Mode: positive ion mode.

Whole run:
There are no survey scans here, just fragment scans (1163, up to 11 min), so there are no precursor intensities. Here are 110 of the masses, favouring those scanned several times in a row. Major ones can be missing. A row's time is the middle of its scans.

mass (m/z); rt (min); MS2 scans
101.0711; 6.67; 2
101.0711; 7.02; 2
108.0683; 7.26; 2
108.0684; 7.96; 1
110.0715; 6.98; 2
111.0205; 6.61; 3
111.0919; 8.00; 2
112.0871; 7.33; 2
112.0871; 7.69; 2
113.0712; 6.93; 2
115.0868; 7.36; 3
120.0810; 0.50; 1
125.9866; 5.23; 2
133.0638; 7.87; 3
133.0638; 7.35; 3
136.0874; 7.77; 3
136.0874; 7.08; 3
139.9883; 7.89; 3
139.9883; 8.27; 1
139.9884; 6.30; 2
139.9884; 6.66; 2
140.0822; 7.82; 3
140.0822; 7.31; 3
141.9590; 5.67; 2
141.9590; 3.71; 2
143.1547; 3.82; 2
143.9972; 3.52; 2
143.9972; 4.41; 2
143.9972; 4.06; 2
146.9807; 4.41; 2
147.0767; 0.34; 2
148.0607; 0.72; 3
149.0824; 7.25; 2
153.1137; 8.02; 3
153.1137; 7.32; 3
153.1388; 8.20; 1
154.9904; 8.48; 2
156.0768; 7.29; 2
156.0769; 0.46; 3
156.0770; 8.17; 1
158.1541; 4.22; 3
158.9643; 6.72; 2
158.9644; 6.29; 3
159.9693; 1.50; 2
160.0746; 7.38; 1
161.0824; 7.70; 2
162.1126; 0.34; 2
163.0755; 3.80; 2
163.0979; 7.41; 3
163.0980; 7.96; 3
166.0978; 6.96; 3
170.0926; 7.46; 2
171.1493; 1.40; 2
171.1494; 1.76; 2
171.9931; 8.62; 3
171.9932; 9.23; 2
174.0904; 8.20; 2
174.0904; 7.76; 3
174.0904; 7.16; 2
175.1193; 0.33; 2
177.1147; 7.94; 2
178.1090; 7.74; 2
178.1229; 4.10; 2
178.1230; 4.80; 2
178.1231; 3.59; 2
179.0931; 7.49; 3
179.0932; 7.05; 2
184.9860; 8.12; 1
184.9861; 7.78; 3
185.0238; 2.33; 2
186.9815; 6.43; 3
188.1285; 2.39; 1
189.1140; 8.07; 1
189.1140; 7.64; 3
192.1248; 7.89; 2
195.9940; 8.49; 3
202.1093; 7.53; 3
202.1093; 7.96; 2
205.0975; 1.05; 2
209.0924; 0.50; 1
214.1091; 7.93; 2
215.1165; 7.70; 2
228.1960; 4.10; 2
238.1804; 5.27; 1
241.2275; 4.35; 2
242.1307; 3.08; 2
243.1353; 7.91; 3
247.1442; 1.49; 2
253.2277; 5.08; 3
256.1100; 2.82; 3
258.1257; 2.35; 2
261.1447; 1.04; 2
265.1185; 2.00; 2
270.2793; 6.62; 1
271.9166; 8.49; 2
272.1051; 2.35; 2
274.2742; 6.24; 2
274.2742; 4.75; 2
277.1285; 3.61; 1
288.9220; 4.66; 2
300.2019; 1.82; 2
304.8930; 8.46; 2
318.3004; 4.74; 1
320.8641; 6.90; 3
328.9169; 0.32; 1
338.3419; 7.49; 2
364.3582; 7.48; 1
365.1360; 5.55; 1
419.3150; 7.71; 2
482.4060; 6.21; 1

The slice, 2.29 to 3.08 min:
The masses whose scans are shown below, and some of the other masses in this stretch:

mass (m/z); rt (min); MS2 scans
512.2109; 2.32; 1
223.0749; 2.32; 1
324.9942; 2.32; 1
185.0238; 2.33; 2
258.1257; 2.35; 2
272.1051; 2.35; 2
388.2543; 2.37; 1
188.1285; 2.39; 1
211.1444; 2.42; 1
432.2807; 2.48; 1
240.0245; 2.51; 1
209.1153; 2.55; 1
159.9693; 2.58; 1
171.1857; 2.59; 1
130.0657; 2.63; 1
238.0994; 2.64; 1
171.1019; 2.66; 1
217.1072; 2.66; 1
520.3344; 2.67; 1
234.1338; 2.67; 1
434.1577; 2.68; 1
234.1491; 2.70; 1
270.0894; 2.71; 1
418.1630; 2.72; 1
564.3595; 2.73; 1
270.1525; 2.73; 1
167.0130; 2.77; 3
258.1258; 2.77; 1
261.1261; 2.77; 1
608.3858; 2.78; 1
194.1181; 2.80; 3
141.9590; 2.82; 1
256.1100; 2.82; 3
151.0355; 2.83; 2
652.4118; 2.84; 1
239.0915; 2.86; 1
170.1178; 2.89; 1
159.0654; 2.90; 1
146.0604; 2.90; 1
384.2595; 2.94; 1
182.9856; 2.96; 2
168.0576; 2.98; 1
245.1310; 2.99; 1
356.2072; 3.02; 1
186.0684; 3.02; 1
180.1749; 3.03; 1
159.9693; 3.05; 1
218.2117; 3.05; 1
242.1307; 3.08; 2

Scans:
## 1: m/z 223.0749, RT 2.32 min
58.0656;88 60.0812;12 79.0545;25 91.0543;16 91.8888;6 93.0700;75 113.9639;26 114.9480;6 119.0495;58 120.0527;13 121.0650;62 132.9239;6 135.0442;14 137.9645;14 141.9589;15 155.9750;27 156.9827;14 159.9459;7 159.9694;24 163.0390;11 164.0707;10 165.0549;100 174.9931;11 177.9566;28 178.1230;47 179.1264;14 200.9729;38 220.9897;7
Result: By mass alone: 121.0650 C8H9O+, 93.0700 C7H9+, 91.0543 C7H7+, 79.0545 C6H7+, 60.0812 C3H10N+, 58.0656 C3H8N+.

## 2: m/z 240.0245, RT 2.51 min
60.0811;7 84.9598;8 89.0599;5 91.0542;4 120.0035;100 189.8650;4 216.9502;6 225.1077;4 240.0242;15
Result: Ranked ion formulas (unconfirmed): C10H11NO2PS+, score 0.11.

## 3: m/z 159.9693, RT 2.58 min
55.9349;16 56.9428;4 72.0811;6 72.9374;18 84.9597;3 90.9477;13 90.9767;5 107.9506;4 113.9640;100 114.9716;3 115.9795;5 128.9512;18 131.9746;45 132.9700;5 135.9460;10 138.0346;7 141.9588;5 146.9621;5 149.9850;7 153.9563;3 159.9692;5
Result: Likely inorganic or metal-containing ion. Confidence 0.80.

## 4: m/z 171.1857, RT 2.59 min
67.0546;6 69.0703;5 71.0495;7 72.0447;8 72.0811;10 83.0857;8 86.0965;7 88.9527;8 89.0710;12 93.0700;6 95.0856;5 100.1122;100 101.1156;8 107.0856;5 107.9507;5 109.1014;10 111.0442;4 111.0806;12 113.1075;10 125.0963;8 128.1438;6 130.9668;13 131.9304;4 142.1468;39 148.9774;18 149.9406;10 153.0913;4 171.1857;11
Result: C10H23N2+; most likely C10H22N2 as [M+H]+. No structure assigned. Confidence 0.86.
Peak assignments: 171.1857 C10H23N2+ (precursor) | 128.1438 C8H18N+ | 113.1075 C6H13N2+ | 100.1122 C6H14N+ | 93.0700 C7H9+ | 86.0965 C5H12N+ | 83.0857 C6H11+ | 72.0811 C4H10N+ | 69.0703 C5H9+ | 67.0546 C5H7+

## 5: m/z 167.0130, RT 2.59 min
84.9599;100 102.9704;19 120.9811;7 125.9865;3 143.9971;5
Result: Likely inorganic or metal-containing ion. Confidence 0.80.

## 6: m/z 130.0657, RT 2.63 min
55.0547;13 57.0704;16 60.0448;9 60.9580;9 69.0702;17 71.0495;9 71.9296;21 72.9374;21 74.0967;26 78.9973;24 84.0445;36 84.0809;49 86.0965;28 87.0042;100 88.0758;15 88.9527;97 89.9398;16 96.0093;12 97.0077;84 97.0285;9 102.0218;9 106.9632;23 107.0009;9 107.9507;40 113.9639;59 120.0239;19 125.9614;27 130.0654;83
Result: Best ion formula, uncertain: C9H8N+. This spectrum alone may not be enough to confirm it. Much of the strong signal is not assigned to this ion.

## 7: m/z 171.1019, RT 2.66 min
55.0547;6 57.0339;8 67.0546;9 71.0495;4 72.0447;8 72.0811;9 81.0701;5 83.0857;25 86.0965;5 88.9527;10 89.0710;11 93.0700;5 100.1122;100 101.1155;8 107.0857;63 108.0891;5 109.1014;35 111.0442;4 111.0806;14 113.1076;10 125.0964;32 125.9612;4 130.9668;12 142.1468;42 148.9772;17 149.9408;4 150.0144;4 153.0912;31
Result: C9H15O3+; most likely C9H14O3 as [M+H]+. No structure assigned.

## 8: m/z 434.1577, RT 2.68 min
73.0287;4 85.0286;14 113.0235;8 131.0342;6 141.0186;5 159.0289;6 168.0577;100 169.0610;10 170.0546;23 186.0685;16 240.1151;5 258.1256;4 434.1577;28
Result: C19H29ClNO8+; most likely C19H28ClNO8 as [M+H]+. No structure assigned. Confidence 0.70.
Peak assignments: 434.1577 C19H29ClNO8+ (precursor) | 258.1256 C13H21ClNO2+ | 240.1151 C13H19ClNO+ | 186.0685 C9H13ClNO+ | 168.0577 C9H11ClN+ | 159.0289 C6H7O5+ | 141.0186 C6H5O4+ | 131.0342 C5H7O4+ | 113.0235 C5H5O3+ | 85.0286 C4H5O2+ | 73.0287 C3H5O2+

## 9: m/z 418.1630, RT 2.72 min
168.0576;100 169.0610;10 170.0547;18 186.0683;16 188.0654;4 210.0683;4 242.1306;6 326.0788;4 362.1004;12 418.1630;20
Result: Likely CC(NC(C)(C)C)C(OC1OC(C(=O)O)C(O)C(O)C1O)c1cccc(Cl)c1 or a close isomer (C19H28ClNO7, [M+H]+). Confidence 0.74. Likely class: Organooxygen compounds.
Peak assignments: 418.1630 C19H29ClNO7+ (precursor) | 362.1004 C15H21ClNO7+ | 242.1306 C13H21ClNO+ | 186.0683 C9H13ClNO+ | 168.0576 C9H11ClN+

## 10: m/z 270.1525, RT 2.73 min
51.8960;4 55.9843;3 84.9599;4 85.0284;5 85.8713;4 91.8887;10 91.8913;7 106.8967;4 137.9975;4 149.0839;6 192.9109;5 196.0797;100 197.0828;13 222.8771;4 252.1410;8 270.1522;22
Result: Ranked ion formulas (unconfirmed): C14H24NO2S+, score 0.56. The first would be C14H23NO2S as [M+H]+. Assuming C14H24NO2S+: assigned product ions: 196.0797 C10H14NOS+, 85.0284 C4H5O2+.

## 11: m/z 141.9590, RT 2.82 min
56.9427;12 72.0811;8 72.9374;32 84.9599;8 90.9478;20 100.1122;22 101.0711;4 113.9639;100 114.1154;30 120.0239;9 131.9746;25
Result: Likely inorganic or metal-containing ion. Confidence 0.80.

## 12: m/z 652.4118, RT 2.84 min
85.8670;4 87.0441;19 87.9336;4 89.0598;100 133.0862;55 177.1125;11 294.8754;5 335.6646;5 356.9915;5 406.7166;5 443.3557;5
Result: Likely HO-PEG14-OH, OCCOCCOCCOCCOCCOCCOCCOCCOCCOCCOCCOCCOCCOCCO (C28H58O15, [M+NH4]+). Confidence 0.84.
Chance of each structure for C28H58O15 [M+NH4]+: HO-PEG14-OH, OCCOCCOCCOCCOCCOCCOCCOCCOCCOCCOCCOCCOCCOCCO, p=84% | something else, p=16%
Peak assignments: 177.1125 C8H17O4+ from *CCOCCOCCOCCO | 133.0862 C6H13O3+ from *CCOCCOCCO | 89.0598 C4H9O2+ from *CCOCCO | 87.0441 C4H7O2+

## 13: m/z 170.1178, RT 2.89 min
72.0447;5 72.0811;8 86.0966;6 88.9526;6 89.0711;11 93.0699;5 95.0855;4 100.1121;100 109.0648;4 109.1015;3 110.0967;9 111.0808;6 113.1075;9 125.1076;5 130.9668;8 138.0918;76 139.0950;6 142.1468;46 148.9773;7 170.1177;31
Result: C9H16NO2+; most likely C9H15NO2 as [M+H]+. No structure assigned. Confidence 0.81.
Peak assignments: 170.1177 C9H16NO2+ (precursor) | 138.0918 C8H12NO+ | 111.0808 C7H11O+ | 110.0967 C7H12N+ | 109.0648 C7H9O+ | 100.1121 C6H14N+ | 93.0699 C7H9+ | 86.0966 C5H12N+ | 72.0811 C4H10N+ | 72.0447 C3H6NO+

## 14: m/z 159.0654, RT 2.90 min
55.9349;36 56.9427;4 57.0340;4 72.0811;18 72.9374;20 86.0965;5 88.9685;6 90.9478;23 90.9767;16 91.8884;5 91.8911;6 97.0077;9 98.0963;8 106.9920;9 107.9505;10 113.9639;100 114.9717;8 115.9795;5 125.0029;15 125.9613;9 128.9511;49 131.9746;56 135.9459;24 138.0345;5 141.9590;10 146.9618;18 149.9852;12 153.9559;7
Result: Ion formula C7H11O4+; adduct and structure open. Possibly formed in the source. Much of the strong signal is not assigned to this ion.

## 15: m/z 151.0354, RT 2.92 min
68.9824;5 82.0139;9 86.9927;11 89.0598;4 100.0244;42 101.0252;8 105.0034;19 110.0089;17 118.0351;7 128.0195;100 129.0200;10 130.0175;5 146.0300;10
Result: Likely magnesium adduct ion: MgC5H7N2O2+. Confidence 0.79.

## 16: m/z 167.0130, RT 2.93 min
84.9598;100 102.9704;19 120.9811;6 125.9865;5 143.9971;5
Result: Likely inorganic or metal-containing ion. Confidence 0.80.

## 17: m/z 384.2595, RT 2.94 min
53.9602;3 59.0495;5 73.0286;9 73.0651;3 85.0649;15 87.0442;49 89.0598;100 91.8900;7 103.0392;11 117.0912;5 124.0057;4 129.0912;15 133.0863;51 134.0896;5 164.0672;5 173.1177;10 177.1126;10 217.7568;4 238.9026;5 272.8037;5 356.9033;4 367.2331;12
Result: Tentatively C=CCOCCOCCOCCOCCOCCOCCOCCO (C17H34O8, [M+NH4]+). Confidence 0.62.
Chance of each structure for C17H34O8 [M+NH4]+: C=CCOCCOCCOCCOCCOCCOCCOCCO, p=62% | C=C(C)OCCOCCOCCOCCOCCOCCOCCO, p=7% | something else, p=31%
Peak assignments: 367.2331 C17H35O8+ | 177.1126 C8H17O4+ | 173.1177 C9H17O3+ | 133.0863 C6H13O3+ | 129.0912 C7H13O2+ | 117.0912 C6H13O2+ | 103.0392 C4H7O3+ | 89.0598 C4H9O2+ | 87.0442 C4H7O2+ | 85.0649 C5H9O+ | 73.0286 C3H5O2+ | 59.0495 C3H7O+

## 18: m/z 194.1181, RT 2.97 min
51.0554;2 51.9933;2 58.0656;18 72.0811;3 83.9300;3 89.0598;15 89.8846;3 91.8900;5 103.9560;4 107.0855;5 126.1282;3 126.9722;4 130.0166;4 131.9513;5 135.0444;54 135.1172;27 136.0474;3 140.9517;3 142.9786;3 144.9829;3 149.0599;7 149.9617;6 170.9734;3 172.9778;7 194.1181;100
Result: Best ion formula, uncertain: C11H16NO2+. Confidence 0.66.
Chance of each structure for C11H16NO2 [M]+: (3-carboxyphenyl)methyl-trimethylazanium, C[N+](C)(C)Cc1cccc(C(=O)O)c1, p=47% | (4-carboxyphenyl)methyl-trimethylazanium, C[N+](C)(C)Cc1ccc(C(=O)O)cc1, p=5% | something else, p=48%
Peak assignments: 194.1181 C11H16NO2+ (precursor) | 149.0599 C9H9O2+ | 135.1172 C10H15+ | 135.0444 C8H7O2+ | 107.0855 C8H11+ | 72.0811 C4H10N+ | 58.0656 C3H8N+

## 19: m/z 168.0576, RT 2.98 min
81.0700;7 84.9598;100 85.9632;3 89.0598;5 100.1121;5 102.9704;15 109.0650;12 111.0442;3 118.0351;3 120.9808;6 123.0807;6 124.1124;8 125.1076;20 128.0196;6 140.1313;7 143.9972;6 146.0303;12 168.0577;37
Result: Ion formula C9H11ClN+; adduct and structure open. Another ion of the same compound would help confirm this. Much of the strong signal is not assigned to this ion.

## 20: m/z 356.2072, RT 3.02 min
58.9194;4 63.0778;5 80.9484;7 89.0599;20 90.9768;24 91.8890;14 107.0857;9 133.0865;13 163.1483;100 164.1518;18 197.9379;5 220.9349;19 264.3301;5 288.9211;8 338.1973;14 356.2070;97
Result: Best ion formula, uncertain: C18H30NO6+. Confidence 0.58.
Chance of each structure for C18H29NO6 [M+H]+: CC12CC3CC(C)(C1)CC(NC1OC(C(=O)O)C(O)C(O)C1O)(C3)C2, p=45% | something else, p=55%
Peak assignments: 356.2070 C18H30NO6+ (precursor) | 338.1973 C18H28NO5+ | 163.1483 C12H19+ | 133.0865 C6H13O3+ | 107.0857 C8H11+ | 89.0599 C4H9O2+

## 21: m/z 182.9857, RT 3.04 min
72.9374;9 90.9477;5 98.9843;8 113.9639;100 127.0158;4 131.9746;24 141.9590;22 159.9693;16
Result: Likely inorganic or metal-containing ion. Confidence 0.80.

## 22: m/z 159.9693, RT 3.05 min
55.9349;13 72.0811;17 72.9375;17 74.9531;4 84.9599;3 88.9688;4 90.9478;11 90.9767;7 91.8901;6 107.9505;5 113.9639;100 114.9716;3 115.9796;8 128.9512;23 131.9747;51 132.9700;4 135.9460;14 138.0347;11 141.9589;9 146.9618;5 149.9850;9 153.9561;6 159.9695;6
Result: Likely inorganic or metal-containing ion. Confidence 0.80.

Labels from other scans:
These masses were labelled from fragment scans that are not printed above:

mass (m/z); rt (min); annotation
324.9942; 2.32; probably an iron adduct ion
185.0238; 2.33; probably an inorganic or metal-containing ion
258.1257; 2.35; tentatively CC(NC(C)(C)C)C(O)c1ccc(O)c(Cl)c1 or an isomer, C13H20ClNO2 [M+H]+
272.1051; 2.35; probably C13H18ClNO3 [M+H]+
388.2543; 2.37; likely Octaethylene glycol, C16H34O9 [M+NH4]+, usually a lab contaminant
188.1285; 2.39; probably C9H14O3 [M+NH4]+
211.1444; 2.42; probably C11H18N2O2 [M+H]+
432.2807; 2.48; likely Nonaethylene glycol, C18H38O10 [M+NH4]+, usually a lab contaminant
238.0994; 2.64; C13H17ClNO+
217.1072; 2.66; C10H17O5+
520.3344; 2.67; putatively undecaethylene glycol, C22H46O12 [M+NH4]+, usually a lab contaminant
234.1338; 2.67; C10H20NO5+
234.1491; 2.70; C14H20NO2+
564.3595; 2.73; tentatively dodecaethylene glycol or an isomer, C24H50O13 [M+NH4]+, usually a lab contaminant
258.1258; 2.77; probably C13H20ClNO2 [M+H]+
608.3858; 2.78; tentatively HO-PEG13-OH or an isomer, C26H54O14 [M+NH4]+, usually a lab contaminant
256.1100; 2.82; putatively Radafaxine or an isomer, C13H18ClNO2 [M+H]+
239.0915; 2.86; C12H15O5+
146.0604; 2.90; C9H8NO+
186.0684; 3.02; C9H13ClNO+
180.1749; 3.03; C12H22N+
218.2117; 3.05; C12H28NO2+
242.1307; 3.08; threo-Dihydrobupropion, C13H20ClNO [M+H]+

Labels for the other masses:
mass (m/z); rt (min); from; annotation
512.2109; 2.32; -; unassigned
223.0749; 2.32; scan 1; unassigned
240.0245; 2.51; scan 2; unassigned
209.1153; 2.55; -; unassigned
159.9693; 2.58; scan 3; probably an inorganic or metal-containing ion
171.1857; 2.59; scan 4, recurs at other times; probably C10H22N2 [M+H]+ (perhaps background, or a peak's tail)
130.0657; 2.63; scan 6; tentatively C9H8N+ (the spectrum may be mixed)
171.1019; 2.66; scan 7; probably C9H14O3 [M+H]+
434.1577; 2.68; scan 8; probably C19H28ClNO8 [M+H]+
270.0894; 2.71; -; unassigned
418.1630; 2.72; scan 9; likely CC(NC(C)(C)C)C(OC1OC(C(=O)O)C(O)C(O)C1O)c1cccc(Cl)c1 or an isomer, C19H28ClNO7 [M+H]+
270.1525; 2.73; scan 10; unassigned
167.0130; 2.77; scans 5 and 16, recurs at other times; probably an inorganic or metal-containing ion (perhaps background, or a peak's tail)
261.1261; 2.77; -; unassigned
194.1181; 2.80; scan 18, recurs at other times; tentatively C11H16NO2+ (perhaps background, or a peak's tail)
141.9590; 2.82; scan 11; probably an inorganic or metal-containing ion
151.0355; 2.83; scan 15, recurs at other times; probably a magnesium adduct ion (perhaps background, or a peak's tail)
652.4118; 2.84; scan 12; likely HO-PEG14-OH, C28H58O15 [M+NH4]+, usually a lab contaminant
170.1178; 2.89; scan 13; probably C9H15NO2 [M+H]+
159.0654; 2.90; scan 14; probably C7H11O4+ (the spectrum may be mixed)
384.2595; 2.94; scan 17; tentatively C=CCOCCOCCOCCOCCOCCOCCOCCO, C17H34O8 [M+NH4]+, usually a lab contaminant
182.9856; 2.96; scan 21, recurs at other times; probably an inorganic or metal-containing ion (perhaps background, or a peak's tail)
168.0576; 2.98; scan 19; probably C9H11ClN+ (the spectrum may be mixed)
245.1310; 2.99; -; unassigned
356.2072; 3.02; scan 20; tentatively C18H30NO6+
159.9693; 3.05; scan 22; probably an inorganic or metal-containing ion